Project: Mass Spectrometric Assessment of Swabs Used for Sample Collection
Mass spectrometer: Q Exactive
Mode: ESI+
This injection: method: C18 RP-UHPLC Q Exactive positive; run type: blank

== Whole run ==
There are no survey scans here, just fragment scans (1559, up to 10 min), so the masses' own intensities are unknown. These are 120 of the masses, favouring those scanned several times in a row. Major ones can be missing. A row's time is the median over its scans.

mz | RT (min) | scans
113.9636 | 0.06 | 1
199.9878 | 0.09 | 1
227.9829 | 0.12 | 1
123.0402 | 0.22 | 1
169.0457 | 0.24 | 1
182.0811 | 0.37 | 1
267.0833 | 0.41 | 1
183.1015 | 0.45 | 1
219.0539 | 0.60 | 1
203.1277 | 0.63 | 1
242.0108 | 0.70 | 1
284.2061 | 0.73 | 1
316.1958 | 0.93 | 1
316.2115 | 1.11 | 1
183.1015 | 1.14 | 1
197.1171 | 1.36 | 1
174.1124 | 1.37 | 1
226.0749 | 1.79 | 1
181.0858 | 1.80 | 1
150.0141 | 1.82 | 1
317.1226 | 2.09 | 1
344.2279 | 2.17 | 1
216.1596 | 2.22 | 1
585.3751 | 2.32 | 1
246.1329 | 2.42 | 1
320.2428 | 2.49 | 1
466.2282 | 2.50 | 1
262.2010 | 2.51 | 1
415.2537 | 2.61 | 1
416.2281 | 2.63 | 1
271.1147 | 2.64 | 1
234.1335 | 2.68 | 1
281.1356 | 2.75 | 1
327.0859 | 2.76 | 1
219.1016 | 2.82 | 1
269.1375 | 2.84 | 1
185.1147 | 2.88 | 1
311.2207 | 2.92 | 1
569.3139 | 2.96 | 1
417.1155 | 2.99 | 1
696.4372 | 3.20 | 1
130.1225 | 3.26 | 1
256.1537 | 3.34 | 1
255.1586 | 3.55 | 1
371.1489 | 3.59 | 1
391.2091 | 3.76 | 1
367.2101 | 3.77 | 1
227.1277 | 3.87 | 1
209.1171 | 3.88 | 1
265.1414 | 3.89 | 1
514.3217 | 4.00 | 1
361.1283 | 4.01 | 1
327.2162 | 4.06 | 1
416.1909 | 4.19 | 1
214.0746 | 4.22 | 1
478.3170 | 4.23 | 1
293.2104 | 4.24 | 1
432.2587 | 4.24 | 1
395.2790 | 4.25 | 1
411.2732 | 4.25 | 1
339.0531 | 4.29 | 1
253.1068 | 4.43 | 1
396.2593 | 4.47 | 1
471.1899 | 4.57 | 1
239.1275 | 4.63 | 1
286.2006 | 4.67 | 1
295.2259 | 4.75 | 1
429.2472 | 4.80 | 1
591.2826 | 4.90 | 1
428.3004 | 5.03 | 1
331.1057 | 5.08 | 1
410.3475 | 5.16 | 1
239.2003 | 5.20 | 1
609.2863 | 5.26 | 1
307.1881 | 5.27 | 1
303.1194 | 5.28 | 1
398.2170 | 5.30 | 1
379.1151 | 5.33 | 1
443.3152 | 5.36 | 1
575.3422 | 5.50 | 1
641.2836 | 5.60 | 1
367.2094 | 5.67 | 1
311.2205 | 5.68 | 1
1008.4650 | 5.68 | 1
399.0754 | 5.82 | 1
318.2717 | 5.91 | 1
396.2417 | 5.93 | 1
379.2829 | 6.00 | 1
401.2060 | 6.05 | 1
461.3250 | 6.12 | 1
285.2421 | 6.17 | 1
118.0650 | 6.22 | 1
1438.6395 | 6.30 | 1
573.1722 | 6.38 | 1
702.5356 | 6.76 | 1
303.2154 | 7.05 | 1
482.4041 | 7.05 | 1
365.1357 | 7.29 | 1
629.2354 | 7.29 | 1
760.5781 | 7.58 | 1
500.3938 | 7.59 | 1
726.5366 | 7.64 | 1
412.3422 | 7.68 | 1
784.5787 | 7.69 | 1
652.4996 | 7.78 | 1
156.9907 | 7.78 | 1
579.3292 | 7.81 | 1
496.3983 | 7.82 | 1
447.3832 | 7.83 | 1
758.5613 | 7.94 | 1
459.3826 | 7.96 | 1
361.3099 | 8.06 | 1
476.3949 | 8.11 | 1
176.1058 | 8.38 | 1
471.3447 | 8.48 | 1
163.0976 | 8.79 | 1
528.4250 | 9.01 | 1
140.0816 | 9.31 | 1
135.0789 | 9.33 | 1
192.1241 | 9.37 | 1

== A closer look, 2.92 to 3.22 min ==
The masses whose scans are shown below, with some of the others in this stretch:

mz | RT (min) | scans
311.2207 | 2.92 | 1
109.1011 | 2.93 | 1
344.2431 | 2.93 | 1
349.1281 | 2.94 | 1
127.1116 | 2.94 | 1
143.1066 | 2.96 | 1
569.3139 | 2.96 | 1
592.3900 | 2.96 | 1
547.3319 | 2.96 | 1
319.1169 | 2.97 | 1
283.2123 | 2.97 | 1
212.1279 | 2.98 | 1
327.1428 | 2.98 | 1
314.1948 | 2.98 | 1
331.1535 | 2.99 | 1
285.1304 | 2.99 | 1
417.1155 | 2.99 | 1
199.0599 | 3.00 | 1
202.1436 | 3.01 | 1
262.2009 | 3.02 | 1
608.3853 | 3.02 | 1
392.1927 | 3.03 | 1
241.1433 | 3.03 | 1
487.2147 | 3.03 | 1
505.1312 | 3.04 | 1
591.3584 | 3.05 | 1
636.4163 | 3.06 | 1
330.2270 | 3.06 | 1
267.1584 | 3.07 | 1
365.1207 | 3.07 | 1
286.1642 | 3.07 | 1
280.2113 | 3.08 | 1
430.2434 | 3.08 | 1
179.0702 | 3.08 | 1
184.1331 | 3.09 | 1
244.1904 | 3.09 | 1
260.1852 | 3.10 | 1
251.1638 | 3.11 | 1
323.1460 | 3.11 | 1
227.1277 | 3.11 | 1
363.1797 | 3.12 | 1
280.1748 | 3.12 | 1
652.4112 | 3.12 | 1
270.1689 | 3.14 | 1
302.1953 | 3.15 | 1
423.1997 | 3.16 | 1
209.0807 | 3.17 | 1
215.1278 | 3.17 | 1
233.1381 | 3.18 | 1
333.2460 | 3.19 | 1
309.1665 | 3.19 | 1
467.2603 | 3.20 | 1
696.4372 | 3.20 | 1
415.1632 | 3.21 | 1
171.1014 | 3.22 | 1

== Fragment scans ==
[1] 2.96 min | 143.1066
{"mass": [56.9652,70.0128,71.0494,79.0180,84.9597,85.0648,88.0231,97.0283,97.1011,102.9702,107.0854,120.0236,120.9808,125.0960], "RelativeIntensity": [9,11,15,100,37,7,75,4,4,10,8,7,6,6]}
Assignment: Ion C8H15O2+, likely [M+H]+ of C8H14O2; structure open. Much of the strong signal is not assigned to this ion.

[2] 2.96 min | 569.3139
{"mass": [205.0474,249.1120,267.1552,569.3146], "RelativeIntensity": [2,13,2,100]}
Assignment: Likely dodecaethylene glycol, OCCOCCOCCOCCOCCOCCOCCOCCOCCOCCOCCOCCO (C24H50O13, [M+Na]+). (p = 0.78). Class: Organooxygen compounds. This ion alone may not settle the call.
Fragment ions:
- m/z 249.1120 C14H17O4+
- m/z 569.3146 C24H50NaO13+ precursor

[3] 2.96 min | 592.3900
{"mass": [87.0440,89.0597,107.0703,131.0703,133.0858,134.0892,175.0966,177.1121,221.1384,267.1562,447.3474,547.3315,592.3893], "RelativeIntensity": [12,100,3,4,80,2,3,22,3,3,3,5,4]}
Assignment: Ion C26H58NO13+, likely [M+NH4]+ of C26H54O13; structure open. (p = 0.77). Class: Organooxygen compounds.
Fragment ions:
- m/z 87.0440 C4H7O2+
- m/z 89.0597 C4H9O2+
- m/z 133.0858 C6H13O3+
- m/z 177.1121 C8H17O4+
- m/z 547.3315 C24H51O13+ (loss of C2H7N)
- m/z 592.3893 C26H58NO13+ precursor
Possible structures for C26H54O13 [M+NH4]+ (probability):
- CCOCCOCCOCCOCCOCCOCCOCCOCCOCCOCCOCCOCCO 0.43
- OCCOCCOCCOCCOCCOCCCCOCCOCCOCCOCCOCCOCCO 0.05
- not listed 0.52

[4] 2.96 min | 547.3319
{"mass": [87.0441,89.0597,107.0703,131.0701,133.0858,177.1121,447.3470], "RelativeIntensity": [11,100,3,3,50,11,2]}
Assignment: Elutes with scan 2, and the two masses fit one molecule, C24H50O13, as [M+Na]+ there and [M+H]+ here. [M+H]+ of C24H50O13; probably dodecaethylene glycol, OCCOCCOCCOCCOCCOCCOCCOCCOCCOCCOCCOCCO or a near isomer. (p = 0.82). Class: Organooxygen compounds.
Fragment ions:
- m/z 87.0441 C4H7O2+
- m/z 89.0597 C4H9O2+
- m/z 133.0858 C6H13O3+
- m/z 177.1121 C8H17O4+
Possible structures for C24H50O13 [M+H]+ (probability):
- dodecaethylene glycol, OCCOCCOCCOCCOCCOCCOCCOCCOCCOCCOCCOCCO 0.42
- not listed 0.58

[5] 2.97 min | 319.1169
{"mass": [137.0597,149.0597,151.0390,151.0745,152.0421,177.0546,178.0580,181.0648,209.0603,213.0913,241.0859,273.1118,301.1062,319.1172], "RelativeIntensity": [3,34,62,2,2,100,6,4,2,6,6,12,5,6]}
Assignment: Ion C17H19O6+, likely [M+H]+ of C17H18O6; structure open. (p = 1.00).
Fragment ions:
- m/z 149.0597 C9H9O2+
- m/z 151.0390 C8H7O3+
- m/z 177.0546 C10H9O3+
- m/z 213.0913 C14H13O2+
- m/z 241.0859 C15H13O3+ (loss of C2H6O3)
- m/z 273.1118 C16H17O4+ (loss of CH2O2)
- m/z 301.1062 C17H17O5+ (loss of H2O)
- m/z 319.1172 C17H19O6+ precursor
Possible structures for C17H18O6 [M+H]+ (probability):
- COc1cc(C(=O)C(CO)c2ccc(O)c(OC)c2)ccc1O 0.41
- Erone, COc1cc(C(=O)C(CO)Oc2ccccc2OC)ccc1O 0.18
- COc1ccc(C(=O)C(O)Cc2ccc(O)c(OC)c2)c(O)c1 0.07
- COc1ccc(O)c(C(=O)C(CO)c2ccc(OC)c(O)c2)c1 0.04
- not listed 0.30

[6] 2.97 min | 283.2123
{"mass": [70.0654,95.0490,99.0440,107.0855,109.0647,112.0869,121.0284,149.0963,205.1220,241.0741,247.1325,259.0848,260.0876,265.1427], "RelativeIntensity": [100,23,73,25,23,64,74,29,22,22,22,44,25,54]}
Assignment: Small ions: 112.0869 C5H10N3+, 70.0654 C4H8N+. Possible markers: 70.0654 (proline immonium). Formula: undetermined. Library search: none.

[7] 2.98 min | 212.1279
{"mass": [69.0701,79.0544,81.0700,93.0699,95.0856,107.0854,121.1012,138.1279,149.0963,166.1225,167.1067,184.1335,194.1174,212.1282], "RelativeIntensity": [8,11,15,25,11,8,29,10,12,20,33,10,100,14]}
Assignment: Composition C11H18NO3+; not identified further. (p = 1.00).
Fragment ions:
- m/z 69.0701 C5H9+
- m/z 79.0544 C6H7+
- m/z 81.0700 C6H9+
- m/z 93.0699 C7H9+
- m/z 95.0856 C7H11+
- m/z 107.0854 C8H11+
- m/z 121.1012 C9H13+ (loss of C2H5NO3)
- m/z 138.1279 C9H16N+ (loss of C2H2O3)
- m/z 149.0963 C10H13O+ (loss of CH5NO2)
- m/z 166.1225 C10H16NO+ (loss of CH2O2)
- m/z 167.1067 C10H15O2+ (loss of CH3NO)
- m/z 184.1335 C10H18NO2+ (loss of CO)
- m/z 194.1174 C11H16NO2+ (loss of H2O)
- m/z 212.1282 C11H18NO3+ precursor

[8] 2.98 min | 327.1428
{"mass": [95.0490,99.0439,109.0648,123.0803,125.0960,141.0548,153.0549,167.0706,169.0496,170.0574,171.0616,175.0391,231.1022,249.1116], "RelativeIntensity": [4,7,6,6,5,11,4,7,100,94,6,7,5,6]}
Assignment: Ion C16H23O7+, likely [M+H]+ of C16H22O7; structure open. (p = 0.84).
Fragment ions:
- m/z 95.0490 C6H7O+
- m/z 99.0439 C5H7O2+
- m/z 109.0648 C7H9O+
- m/z 123.0803 C8H11O+
- m/z 125.0960 C8H13O+
- m/z 141.0548 C7H9O3+
- m/z 153.0549 C8H9O3+
- m/z 167.0706 C9H11O3+
- m/z 169.0496 C8H9O4+
- m/z 170.0574 C8H10O4+•
- m/z 175.0391 C10H7O3+
- m/z 231.1022 C14H15O3+
- m/z 249.1116 C14H17O4+ (loss of C2H6O3)

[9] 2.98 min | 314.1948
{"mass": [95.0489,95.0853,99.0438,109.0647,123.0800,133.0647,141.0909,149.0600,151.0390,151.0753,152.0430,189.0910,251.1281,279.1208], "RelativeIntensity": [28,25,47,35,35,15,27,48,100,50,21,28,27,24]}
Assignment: Best ion formula, uncertain: C16H28NO5+. This ion alone may not settle the call. (p = 0.71).
Fragment ions:
- m/z 95.0489 C6H7O+
- m/z 95.0853 C7H11+
- m/z 99.0438 C5H7O2+
- m/z 109.0647 C7H9O+
- m/z 123.0800 C8H11O+
- m/z 133.0647 C9H9O+
- m/z 141.0909 C8H13O2+
- m/z 149.0600 C9H9O2+
- m/z 151.0390 C8H7O3+
- m/z 151.0753 C9H11O2+
- m/z 251.1281 C14H19O4+

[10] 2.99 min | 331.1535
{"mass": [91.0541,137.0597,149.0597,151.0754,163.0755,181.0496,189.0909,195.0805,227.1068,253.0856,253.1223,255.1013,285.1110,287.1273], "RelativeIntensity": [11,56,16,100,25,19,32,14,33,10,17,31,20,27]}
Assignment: Composition C19H23O5+; not identified further. (p = 1.00).
Fragment ions:
- m/z 91.0541 C7H7+
- m/z 137.0597 C8H9O2+
- m/z 149.0597 C9H9O2+
- m/z 151.0754 C9H11O2+
- m/z 163.0755 C10H11O2+
- m/z 181.0496 C9H9O4+
- m/z 189.0909 C12H13O2+
- m/z 195.0805 C14H11O+
- m/z 227.1068 C15H15O2+
- m/z 253.0856 C16H13O3+
- m/z 253.1223 C17H17O2+ (loss of C2H6O3)
- m/z 255.1013 C16H15O3+ (loss of C3H8O2)
- m/z 285.1110 C17H17O4+ (loss of C2H6O)
- m/z 287.1273 C17H19O4+ (loss of C2H4O)

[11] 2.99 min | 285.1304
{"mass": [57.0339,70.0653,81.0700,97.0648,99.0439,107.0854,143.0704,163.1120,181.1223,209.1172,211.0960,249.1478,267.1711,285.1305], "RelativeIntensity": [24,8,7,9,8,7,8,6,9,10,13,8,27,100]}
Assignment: Small ions: 143.0704 C7H11O3+, 107.0854 C8H11+, 97.0648 C6H9O+, 81.0700 C6H9+, 70.0653 C4H8N+, 57.0339 C3H5O+. Possible markers: 70.0653 (proline immonium). Formula: undetermined. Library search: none.

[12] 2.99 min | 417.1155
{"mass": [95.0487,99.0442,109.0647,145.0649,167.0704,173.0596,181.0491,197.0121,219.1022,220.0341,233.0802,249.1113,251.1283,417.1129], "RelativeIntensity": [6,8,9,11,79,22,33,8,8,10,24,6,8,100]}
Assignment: Ion C19H22NaO9+, likely [M+Na]+ of C19H22O9; structure open. (p = 0.79).
Fragment ions:
- m/z 95.0487 C6H7O+
- m/z 99.0442 C5H7O2+
- m/z 109.0647 C7H9O+
- m/z 145.0649 C10H9O+
- m/z 167.0704 C9H11O3+
- m/z 173.0596 C11H9O2+
- m/z 181.0491 C9H9O4+
- m/z 219.1022 C13H15O3+
- m/z 220.0341 C9H9NaO5+•
- m/z 233.0802 C13H13O4+
- m/z 249.1113 C14H17O4+
- m/z 251.1283 C14H19O4+
- m/z 417.1129 C19H22NaO9+ precursor
Possible structures for C19H22O9 [M+Na]+ (probability):
- COc1cc(C(O)C(CO)Oc2c(OC)cc(C(=O)O)cc2OC)ccc1O 0.34
- not listed 0.66

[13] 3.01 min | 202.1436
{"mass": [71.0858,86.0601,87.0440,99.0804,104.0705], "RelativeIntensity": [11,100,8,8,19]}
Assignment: Level 2: GABA-C6:0 | C10H19NO3 | [M+H]+ | CCCCCC(=O)NCCCC(=O)O Isomers are not excluded.
Fragment ions:
- m/z 86.0601 C4H8NO+
- m/z 87.0440 C4H7O2+
- m/z 99.0804 C6H11O+
- m/z 104.0705 C4H10NO2+ (loss of C6H10O)

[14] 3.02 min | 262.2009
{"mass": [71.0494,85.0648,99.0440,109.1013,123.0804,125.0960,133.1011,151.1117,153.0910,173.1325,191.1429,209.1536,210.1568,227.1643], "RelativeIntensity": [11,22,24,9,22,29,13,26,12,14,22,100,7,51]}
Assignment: Ion C13H28NO4+, likely [M+NH4]+ of C13H24O4; structure open. (p = 0.96).
Fragment ions:
- m/z 71.0494 C4H7O+
- m/z 85.0648 C5H9O+
- m/z 99.0440 C5H7O2+
- m/z 109.1013 C8H13+
- m/z 123.0804 C8H11O+
- m/z 125.0960 C8H13O+
- m/z 133.1011 C10H13+
- m/z 151.1117 C10H15O+
- m/z 173.1325 C13H17+
- m/z 191.1429 C13H19O+
- m/z 209.1536 C13H21O2+ (loss of 2 H2O + NH3)
- m/z 227.1643 C13H23O3+ (loss of H2O + NH3)
Possible structures for C13H24O4 [M+NH4]+ (probability):
- CC(=O)CCC(O)C1(C)CCC(C(C)(C)O)O1 0.11
- not listed 0.89

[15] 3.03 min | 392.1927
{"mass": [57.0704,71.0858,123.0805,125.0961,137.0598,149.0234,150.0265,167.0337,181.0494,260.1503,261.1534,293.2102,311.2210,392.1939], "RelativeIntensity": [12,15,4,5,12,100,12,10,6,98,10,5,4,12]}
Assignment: Ion C18H26N5O5+, likely [M+H]+ of C18H25N5O5; structure open. (p = 0.87). Class: Purine nucleosides. A better scan would help confirm this.
Fragment ions:
- m/z 57.0704 C4H9+
- m/z 71.0858 C5H11+
- m/z 125.0961 C8H13O+
- m/z 137.0598 C8H9O2+
- m/z 149.0234 C8H5O3+
- m/z 167.0337 C8H7O4+
- m/z 181.0494 C9H9O4+
- m/z 260.1503 C13H18N5O+
- m/z 392.1939 C18H26N5O5+ precursor
Possible structures for C18H25N5O5 [M+H]+ (probability):
- CCCCCC(O)c1cnc2c3ncn(C4OC(CO)C(O)C4O)c3ncn12 (in silico) 0.16
- CCCCCC(O)C#Cc1nc(N)c2ncn(C3OC(CO)C(O)C3O)c2n1 0.09
- not listed 0.75

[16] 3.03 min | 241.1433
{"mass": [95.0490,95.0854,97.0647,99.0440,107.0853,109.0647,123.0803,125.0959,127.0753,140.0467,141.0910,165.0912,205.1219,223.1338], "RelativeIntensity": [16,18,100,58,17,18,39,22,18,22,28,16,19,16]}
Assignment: Composition C13H21O4+; not identified further. (p = 0.95).
Fragment ions:
- m/z 95.0490 C6H7O+
- m/z 95.0854 C7H11+
- m/z 97.0647 C6H9O+
- m/z 99.0440 C5H7O2+
- m/z 107.0853 C8H11+
- m/z 109.0647 C7H9O+
- m/z 123.0803 C8H11O+
- m/z 125.0959 C8H13O+
- m/z 127.0753 C7H11O2+
- m/z 140.0467 C7H8O3+•
- m/z 141.0910 C8H13O2+
- m/z 165.0912 C10H13O2+ (loss of C3H8O2)
- m/z 205.1219 C13H17O2+ (loss of 2 H2O)
- m/z 223.1338 C13H19O3+ (loss of H2O)

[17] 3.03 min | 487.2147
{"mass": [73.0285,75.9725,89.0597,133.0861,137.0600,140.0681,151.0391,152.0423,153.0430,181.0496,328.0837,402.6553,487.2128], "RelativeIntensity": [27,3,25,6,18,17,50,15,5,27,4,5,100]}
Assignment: Ion C21H36NaO11+, likely [M+Na]+ of C21H36O11; structure open. A better scan would help confirm this. (p = 0.82).
Fragment ions:
- m/z 73.0285 C3H5O2+
- m/z 89.0597 C4H9O2+
- m/z 133.0861 C6H13O3+
- m/z 137.0600 C8H9O2+
- m/z 151.0391 C8H7O3+
- m/z 181.0496 C9H9O4+
- m/z 487.2128 C21H36NaO11+ precursor

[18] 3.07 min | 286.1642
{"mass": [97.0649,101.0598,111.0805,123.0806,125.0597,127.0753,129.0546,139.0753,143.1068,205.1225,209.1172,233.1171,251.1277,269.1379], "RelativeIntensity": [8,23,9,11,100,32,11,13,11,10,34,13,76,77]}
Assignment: Ion C14H24NO5+, likely [M+NH4]+ of C14H20O5; structure open. (p = 0.98).
Fragment ions:
- m/z 97.0649 C6H9O+
- m/z 101.0598 C5H9O2+
- m/z 111.0805 C7H11O+
- m/z 123.0806 C8H11O+
- m/z 125.0597 C7H9O2+
- m/z 127.0753 C7H11O2+
- m/z 129.0546 C6H9O3+
- m/z 139.0753 C8H11O2+
- m/z 143.1068 C8H15O2+
- m/z 205.1225 C13H17O2+
- m/z 209.1172 C12H17O3+ (loss of C2H7NO2)
- m/z 233.1171 C14H17O3+ (loss of 2 H2O + NH3)
- m/z 251.1277 C14H19O4+ (loss of H2O + NH3)
- m/z 269.1379 C14H21O5+ (loss of NH3)
Possible structures for C14H20O5 [M+NH4]+ (probability):
- CC1(C2CCC(C3(C)CCC(=O)O3)O2)CCC(=O)O1 0.47
- not listed 0.53

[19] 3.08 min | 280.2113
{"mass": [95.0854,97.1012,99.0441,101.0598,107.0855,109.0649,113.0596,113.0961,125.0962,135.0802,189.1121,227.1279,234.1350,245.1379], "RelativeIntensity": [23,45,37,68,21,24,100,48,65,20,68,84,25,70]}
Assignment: Composition C13H30NO5+; not identified further. This ion alone may not settle the call. (p = 0.93).
Fragment ions:
- m/z 95.0854 C7H11+
- m/z 97.1012 C7H13+
- m/z 99.0441 C5H7O2+
- m/z 101.0598 C5H9O2+
- m/z 107.0855 C8H11+
- m/z 109.0649 C7H9O+
- m/z 113.0596 C6H9O2+
- m/z 113.0961 C7H13O+
- m/z 125.0962 C8H13O+
- m/z 135.0802 C9H11O+

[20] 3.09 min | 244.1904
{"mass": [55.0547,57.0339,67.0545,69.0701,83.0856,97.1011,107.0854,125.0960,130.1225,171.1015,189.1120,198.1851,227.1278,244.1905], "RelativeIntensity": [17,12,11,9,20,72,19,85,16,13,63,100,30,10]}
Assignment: Ion C13H26NO3+, likely [M+H]+ of C13H25NO3; structure open. (p = 0.96).
Fragment ions:
- m/z 55.0547 C4H7+
- m/z 57.0339 C3H5O+
- m/z 67.0545 C5H7+
- m/z 69.0701 C5H9+
- m/z 83.0856 C6H11+
- m/z 97.1011 C7H13+
- m/z 107.0854 C8H11+
- m/z 125.0960 C8H13O+
- m/z 130.1225 C7H16NO+
- m/z 171.1015 C9H15O3+ (loss of C4H11N)
- m/z 198.1851 C12H24NO+ (loss of CH2O2)
- m/z 244.1905 C13H26NO3+ precursor

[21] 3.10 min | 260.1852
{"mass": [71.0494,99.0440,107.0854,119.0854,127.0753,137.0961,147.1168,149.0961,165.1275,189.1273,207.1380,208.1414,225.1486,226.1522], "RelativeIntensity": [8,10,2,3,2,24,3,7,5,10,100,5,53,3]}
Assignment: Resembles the [M+NH4]+ spectrum of a known compound (CC(C)(O)C1CC=C(CCO)C(O)C1, m/z 218.1751); the precursor differs by +C2H2O. Formula C13H22O4, [M+NH4]+. The link is tentative.
Fragment ions:
- m/z 107.0854 C8H11+
- m/z 119.0854 C9H11+
- m/z 137.0961 C9H13O+
- m/z 147.1168 C11H15+
- m/z 149.0961 C10H13O+
- m/z 165.1275 C11H17O+
- m/z 189.1273 C13H17O+
- m/z 207.1380 C13H19O2+ (loss of 2 H2O + NH3)
- m/z 225.1486 C13H21O3+ (loss of H2O + NH3)

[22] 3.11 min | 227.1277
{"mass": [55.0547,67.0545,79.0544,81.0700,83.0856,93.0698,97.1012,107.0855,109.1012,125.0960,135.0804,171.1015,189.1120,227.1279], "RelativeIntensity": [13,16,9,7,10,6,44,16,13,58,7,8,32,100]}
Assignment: Composition C12H19O4+; not identified further. (p = 1.00).
Fragment ions:
- m/z 55.0547 C4H7+
- m/z 67.0545 C5H7+
- m/z 79.0544 C6H7+
- m/z 81.0700 C6H9+
- m/z 83.0856 C6H11+
- m/z 93.0698 C7H9+
- m/z 97.1012 C7H13+
- m/z 107.0855 C8H11+
- m/z 109.1012 C8H13+
- m/z 125.0960 C8H13O+
- m/z 135.0804 C9H11O+ (loss of C3H8O3)
- m/z 171.1015 C9H15O3+ (loss of C3H4O)
- m/z 189.1120 C9H17O4+ (loss of C3H2)
- m/z 227.1279 C12H19O4+ precursor

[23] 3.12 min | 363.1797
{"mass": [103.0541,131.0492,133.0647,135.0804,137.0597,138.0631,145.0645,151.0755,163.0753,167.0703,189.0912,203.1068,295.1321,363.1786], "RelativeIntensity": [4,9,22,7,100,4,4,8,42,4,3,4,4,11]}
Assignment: C20H26O6, [M+H]+: Secoisolariciresinol or an isomer (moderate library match). c1c(CC(CO)C(CO)Cc2ccc(O)c(OC)c2)ccc(O)c1OC. Class: Lignans, neolignans and related compounds / Dibenzylbutane lignans.
Fragment ions:
- m/z 103.0541 C8H7+
- m/z 131.0492 C9H7O+
- m/z 133.0647 C9H9O+
- m/z 135.0804 C9H11O+
- m/z 137.0597 C8H9O2+
- m/z 145.0645 C10H9O+
- m/z 151.0755 C9H11O2+
- m/z 163.0753 C10H11O2+
- m/z 189.0912 C12H13O2+
- m/z 203.1068 C13H15O2+
- m/z 363.1786 C20H27O6+ precursor

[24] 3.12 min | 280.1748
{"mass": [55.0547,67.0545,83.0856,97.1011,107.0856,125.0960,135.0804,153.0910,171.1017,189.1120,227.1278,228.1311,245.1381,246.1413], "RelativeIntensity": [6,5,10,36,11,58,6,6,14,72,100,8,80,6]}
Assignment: Ion C12H26NO6+, likely [M+NH4]+ of C12H22O6; structure open. (p = 1.00).
Fragment ions:
- m/z 55.0547 C4H7+
- m/z 67.0545 C5H7+
- m/z 83.0856 C6H11+
- m/z 97.1011 C7H13+
- m/z 107.0856 C8H11+
- m/z 125.0960 C8H13O+
- m/z 135.0804 C9H11O+
- m/z 153.0910 C9H13O2+
- m/z 171.1017 C9H15O3+
- m/z 189.1120 C9H17O4+ (loss of C3H9NO2)
- m/z 227.1278 C12H19O4+ (loss of 2 H2O + NH3)
- m/z 245.1381 C12H21O5+ (loss of H2O + NH3)

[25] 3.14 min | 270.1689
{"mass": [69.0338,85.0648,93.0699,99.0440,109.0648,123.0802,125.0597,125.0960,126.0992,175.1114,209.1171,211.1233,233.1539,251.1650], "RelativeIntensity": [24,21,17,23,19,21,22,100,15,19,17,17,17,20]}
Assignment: Best ion formula, uncertain: C14H24NO4+. (p = 0.60).
Fragment ions:
- m/z 69.0338 C4H5O+
- m/z 85.0648 C5H9O+
- m/z 93.0699 C7H9+
- m/z 99.0440 C5H7O2+
- m/z 109.0648 C7H9O+
- m/z 123.0802 C8H11O+
- m/z 125.0597 C7H9O2+
- m/z 125.0960 C8H13O+
- m/z 175.1114 C12H15O+
- m/z 209.1171 C12H17O3+ (loss of C2H7NO)

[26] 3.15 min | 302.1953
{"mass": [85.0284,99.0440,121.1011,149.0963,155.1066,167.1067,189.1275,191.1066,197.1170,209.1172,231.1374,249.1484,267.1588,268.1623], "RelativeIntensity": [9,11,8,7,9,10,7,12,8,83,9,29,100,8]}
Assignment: Composition C15H28NO5+; not identified further. (p = 1.00).
Fragment ions:
- m/z 85.0284 C4H5O2+
- m/z 99.0440 C5H7O2+
- m/z 121.1011 C9H13+
- m/z 149.0963 C10H13O+
- m/z 155.1066 C9H15O2+
- m/z 167.1067 C10H15O2+
- m/z 189.1275 C13H17O+
- m/z 191.1066 C12H15O2+
- m/z 197.1170 C11H17O3+
- m/z 209.1172 C12H17O3+
- m/z 231.1374 C15H19O2+
- m/z 249.1484 C15H21O3+ (loss of 2 H2O + NH3)
- m/z 267.1588 C15H23O4+ (loss of H2O + NH3)

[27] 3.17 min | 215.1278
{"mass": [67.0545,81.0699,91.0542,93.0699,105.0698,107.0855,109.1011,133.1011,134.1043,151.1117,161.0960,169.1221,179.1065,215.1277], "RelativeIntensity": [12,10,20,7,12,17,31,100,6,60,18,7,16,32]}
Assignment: [M+H]+ of C11H18O4. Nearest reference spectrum 2-Undecenedioic acid, O=C(O)C=CCCCCCCCC(=O)O; the fit is partial, so an isomer is as likely. Shorthand FA 11:2;O2. (Fatty Acyls).
Fragment ions:
- m/z 81.0699 C6H9+
- m/z 91.0542 C7H7+
- m/z 93.0699 C7H9+
- m/z 105.0698 C8H9+
- m/z 107.0855 C8H11+
- m/z 109.1011 C8H13+
- m/z 133.1011 C10H13+
- m/z 151.1117 C10H15O+ (loss of CH2O2 + H2O)
- m/z 215.1277 C11H19O4+ precursor

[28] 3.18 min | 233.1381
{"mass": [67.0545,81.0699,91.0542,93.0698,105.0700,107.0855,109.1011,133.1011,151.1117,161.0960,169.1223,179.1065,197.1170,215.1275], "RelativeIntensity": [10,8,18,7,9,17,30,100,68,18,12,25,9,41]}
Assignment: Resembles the [M+H]+ spectrum of Hydroxysebacic acid (O=C(O)CCCCCCC(O)CC(=O)O, m/z 219.1227); the precursor differs by +CH2. Ion C11H21O5+, neutral C11H20O5. Likely change: one more CH2 (methylated form or homolog). The scaffold is a hypothesis.
Fragment ions:
- m/z 67.0545 C5H7+
- m/z 81.0699 C6H9+
- m/z 91.0542 C7H7+
- m/z 93.0698 C7H9+
- m/z 105.0700 C8H9+
- m/z 107.0855 C8H11+
- m/z 109.1011 C8H13+
- m/z 133.1011 C10H13+
- m/z 151.1117 C10H15O+
- m/z 161.0960 C11H13O+
- m/z 169.1223 C10H17O2+ (loss of CH2O2 + H2O)
- m/z 179.1065 C11H15O2+ (loss of 3 H2O)
- m/z 197.1170 C11H17O3+ (loss of 2 H2O)
- m/z 215.1275 C11H19O4+ (loss of H2O)

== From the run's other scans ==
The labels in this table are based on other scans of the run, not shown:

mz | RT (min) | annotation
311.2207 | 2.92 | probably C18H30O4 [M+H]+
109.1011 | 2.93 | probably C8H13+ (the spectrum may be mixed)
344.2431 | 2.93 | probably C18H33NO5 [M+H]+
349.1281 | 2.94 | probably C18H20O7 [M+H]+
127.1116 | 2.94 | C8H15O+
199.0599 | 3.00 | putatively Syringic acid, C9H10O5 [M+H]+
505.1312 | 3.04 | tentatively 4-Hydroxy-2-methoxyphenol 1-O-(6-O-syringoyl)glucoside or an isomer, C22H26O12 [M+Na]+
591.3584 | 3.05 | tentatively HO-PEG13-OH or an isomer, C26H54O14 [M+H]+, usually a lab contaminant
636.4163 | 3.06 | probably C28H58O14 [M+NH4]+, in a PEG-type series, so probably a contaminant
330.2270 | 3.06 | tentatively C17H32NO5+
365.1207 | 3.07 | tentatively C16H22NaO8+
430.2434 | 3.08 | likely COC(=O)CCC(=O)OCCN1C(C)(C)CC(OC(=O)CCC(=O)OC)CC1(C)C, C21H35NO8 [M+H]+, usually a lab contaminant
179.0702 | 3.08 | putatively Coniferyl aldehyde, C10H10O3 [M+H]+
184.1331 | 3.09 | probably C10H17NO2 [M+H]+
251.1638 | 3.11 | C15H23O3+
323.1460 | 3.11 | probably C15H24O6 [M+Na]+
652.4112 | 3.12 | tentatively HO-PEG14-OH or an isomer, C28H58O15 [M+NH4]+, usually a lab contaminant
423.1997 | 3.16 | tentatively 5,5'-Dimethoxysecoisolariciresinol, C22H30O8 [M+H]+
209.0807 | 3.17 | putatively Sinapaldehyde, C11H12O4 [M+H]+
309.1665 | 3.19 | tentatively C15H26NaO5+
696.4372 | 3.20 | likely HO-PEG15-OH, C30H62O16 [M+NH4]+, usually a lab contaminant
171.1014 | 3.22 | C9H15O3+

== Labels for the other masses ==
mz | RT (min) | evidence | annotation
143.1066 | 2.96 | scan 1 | probably C8H14O2 [M+H]+ (the spectrum may be mixed)
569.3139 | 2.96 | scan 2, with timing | probably [M+Na]+ of the molecule that gives 547.3319 (likely dodecaethylene glycol or an isomer), usually a lab contaminant
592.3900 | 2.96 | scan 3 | probably C26H54O13 [M+NH4]+, in a PEG-type series, so probably a contaminant
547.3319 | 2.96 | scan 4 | likely dodecaethylene glycol or an isomer, C24H50O13 [M+H]+, usually a lab contaminant
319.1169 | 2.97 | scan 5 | probably C17H18O6 [M+H]+
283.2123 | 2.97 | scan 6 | unknown
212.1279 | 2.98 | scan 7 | C11H18NO3+
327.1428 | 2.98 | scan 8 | probably C16H22O7 [M+H]+
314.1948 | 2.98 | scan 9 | tentatively C16H28NO5+
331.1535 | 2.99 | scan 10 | C19H23O5+
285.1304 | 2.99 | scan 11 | unknown
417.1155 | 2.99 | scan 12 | probably C19H22O9 [M+Na]+
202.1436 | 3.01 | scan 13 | putatively GABA-C6:0, C10H19NO3 [M+H]+
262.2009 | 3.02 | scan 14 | probably C13H24O4 [M+NH4]+
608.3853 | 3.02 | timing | probably [M+NH4]+ of the molecule that gives 591.3584 (tentatively HO-PEG13-OH or an isomer), usually a lab contaminant
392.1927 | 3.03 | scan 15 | probably C18H25N5O5 [M+H]+
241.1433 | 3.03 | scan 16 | C13H21O4+
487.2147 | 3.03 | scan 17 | probably C21H36O11 [M+Na]+
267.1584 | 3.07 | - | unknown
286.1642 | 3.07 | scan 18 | probably C14H20O5 [M+NH4]+
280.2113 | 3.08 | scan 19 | probably C13H30NO5+
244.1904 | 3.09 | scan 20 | probably C13H25NO3 [M+H]+
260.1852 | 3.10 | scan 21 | probably C13H22O4 [M+NH4]+
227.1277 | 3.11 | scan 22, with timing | probably [M+H-2H2O]+ of the molecule that gives 280.1748 (C12H22O6)
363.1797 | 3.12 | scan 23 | tentatively Secoisolariciresinol or an isomer, C20H26O6 [M+H]+
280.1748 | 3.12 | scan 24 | probably C12H22O6 [M+NH4]+
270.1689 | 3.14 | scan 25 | tentatively C14H24NO4+
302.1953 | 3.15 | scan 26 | C15H28NO5+
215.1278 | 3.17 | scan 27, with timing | tentatively 2-Undecenedioic acid or an isomer, C11H18O4 [M+H]+, though it may just be [M+H-H2O]+ of the molecule that gives 233.1381 (C11H20O5)
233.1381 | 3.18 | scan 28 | probably C11H20O5 [M+H]+
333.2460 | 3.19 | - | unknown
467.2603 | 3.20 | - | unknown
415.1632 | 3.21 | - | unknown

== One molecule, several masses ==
- At 2.96 min, 2 masses probably come from one molecule, likely dodecaethylene glycol or an isomer (C24H50O13), usually a lab contaminant: 547.3319 [M+H]+ and 569.3139 [M+Na]+.
- At 3.05 min, 2 masses probably come from one molecule, tentatively HO-PEG13-OH or an isomer (C26H54O14), usually a lab contaminant: 591.3584 [M+H]+ and 608.3853 [M+NH4]+.
- At 3.12 min, 2 masses probably come from one molecule, C12H22O6: 280.1748 [M+NH4]+ and 227.1277 [M+H-2H2O]+.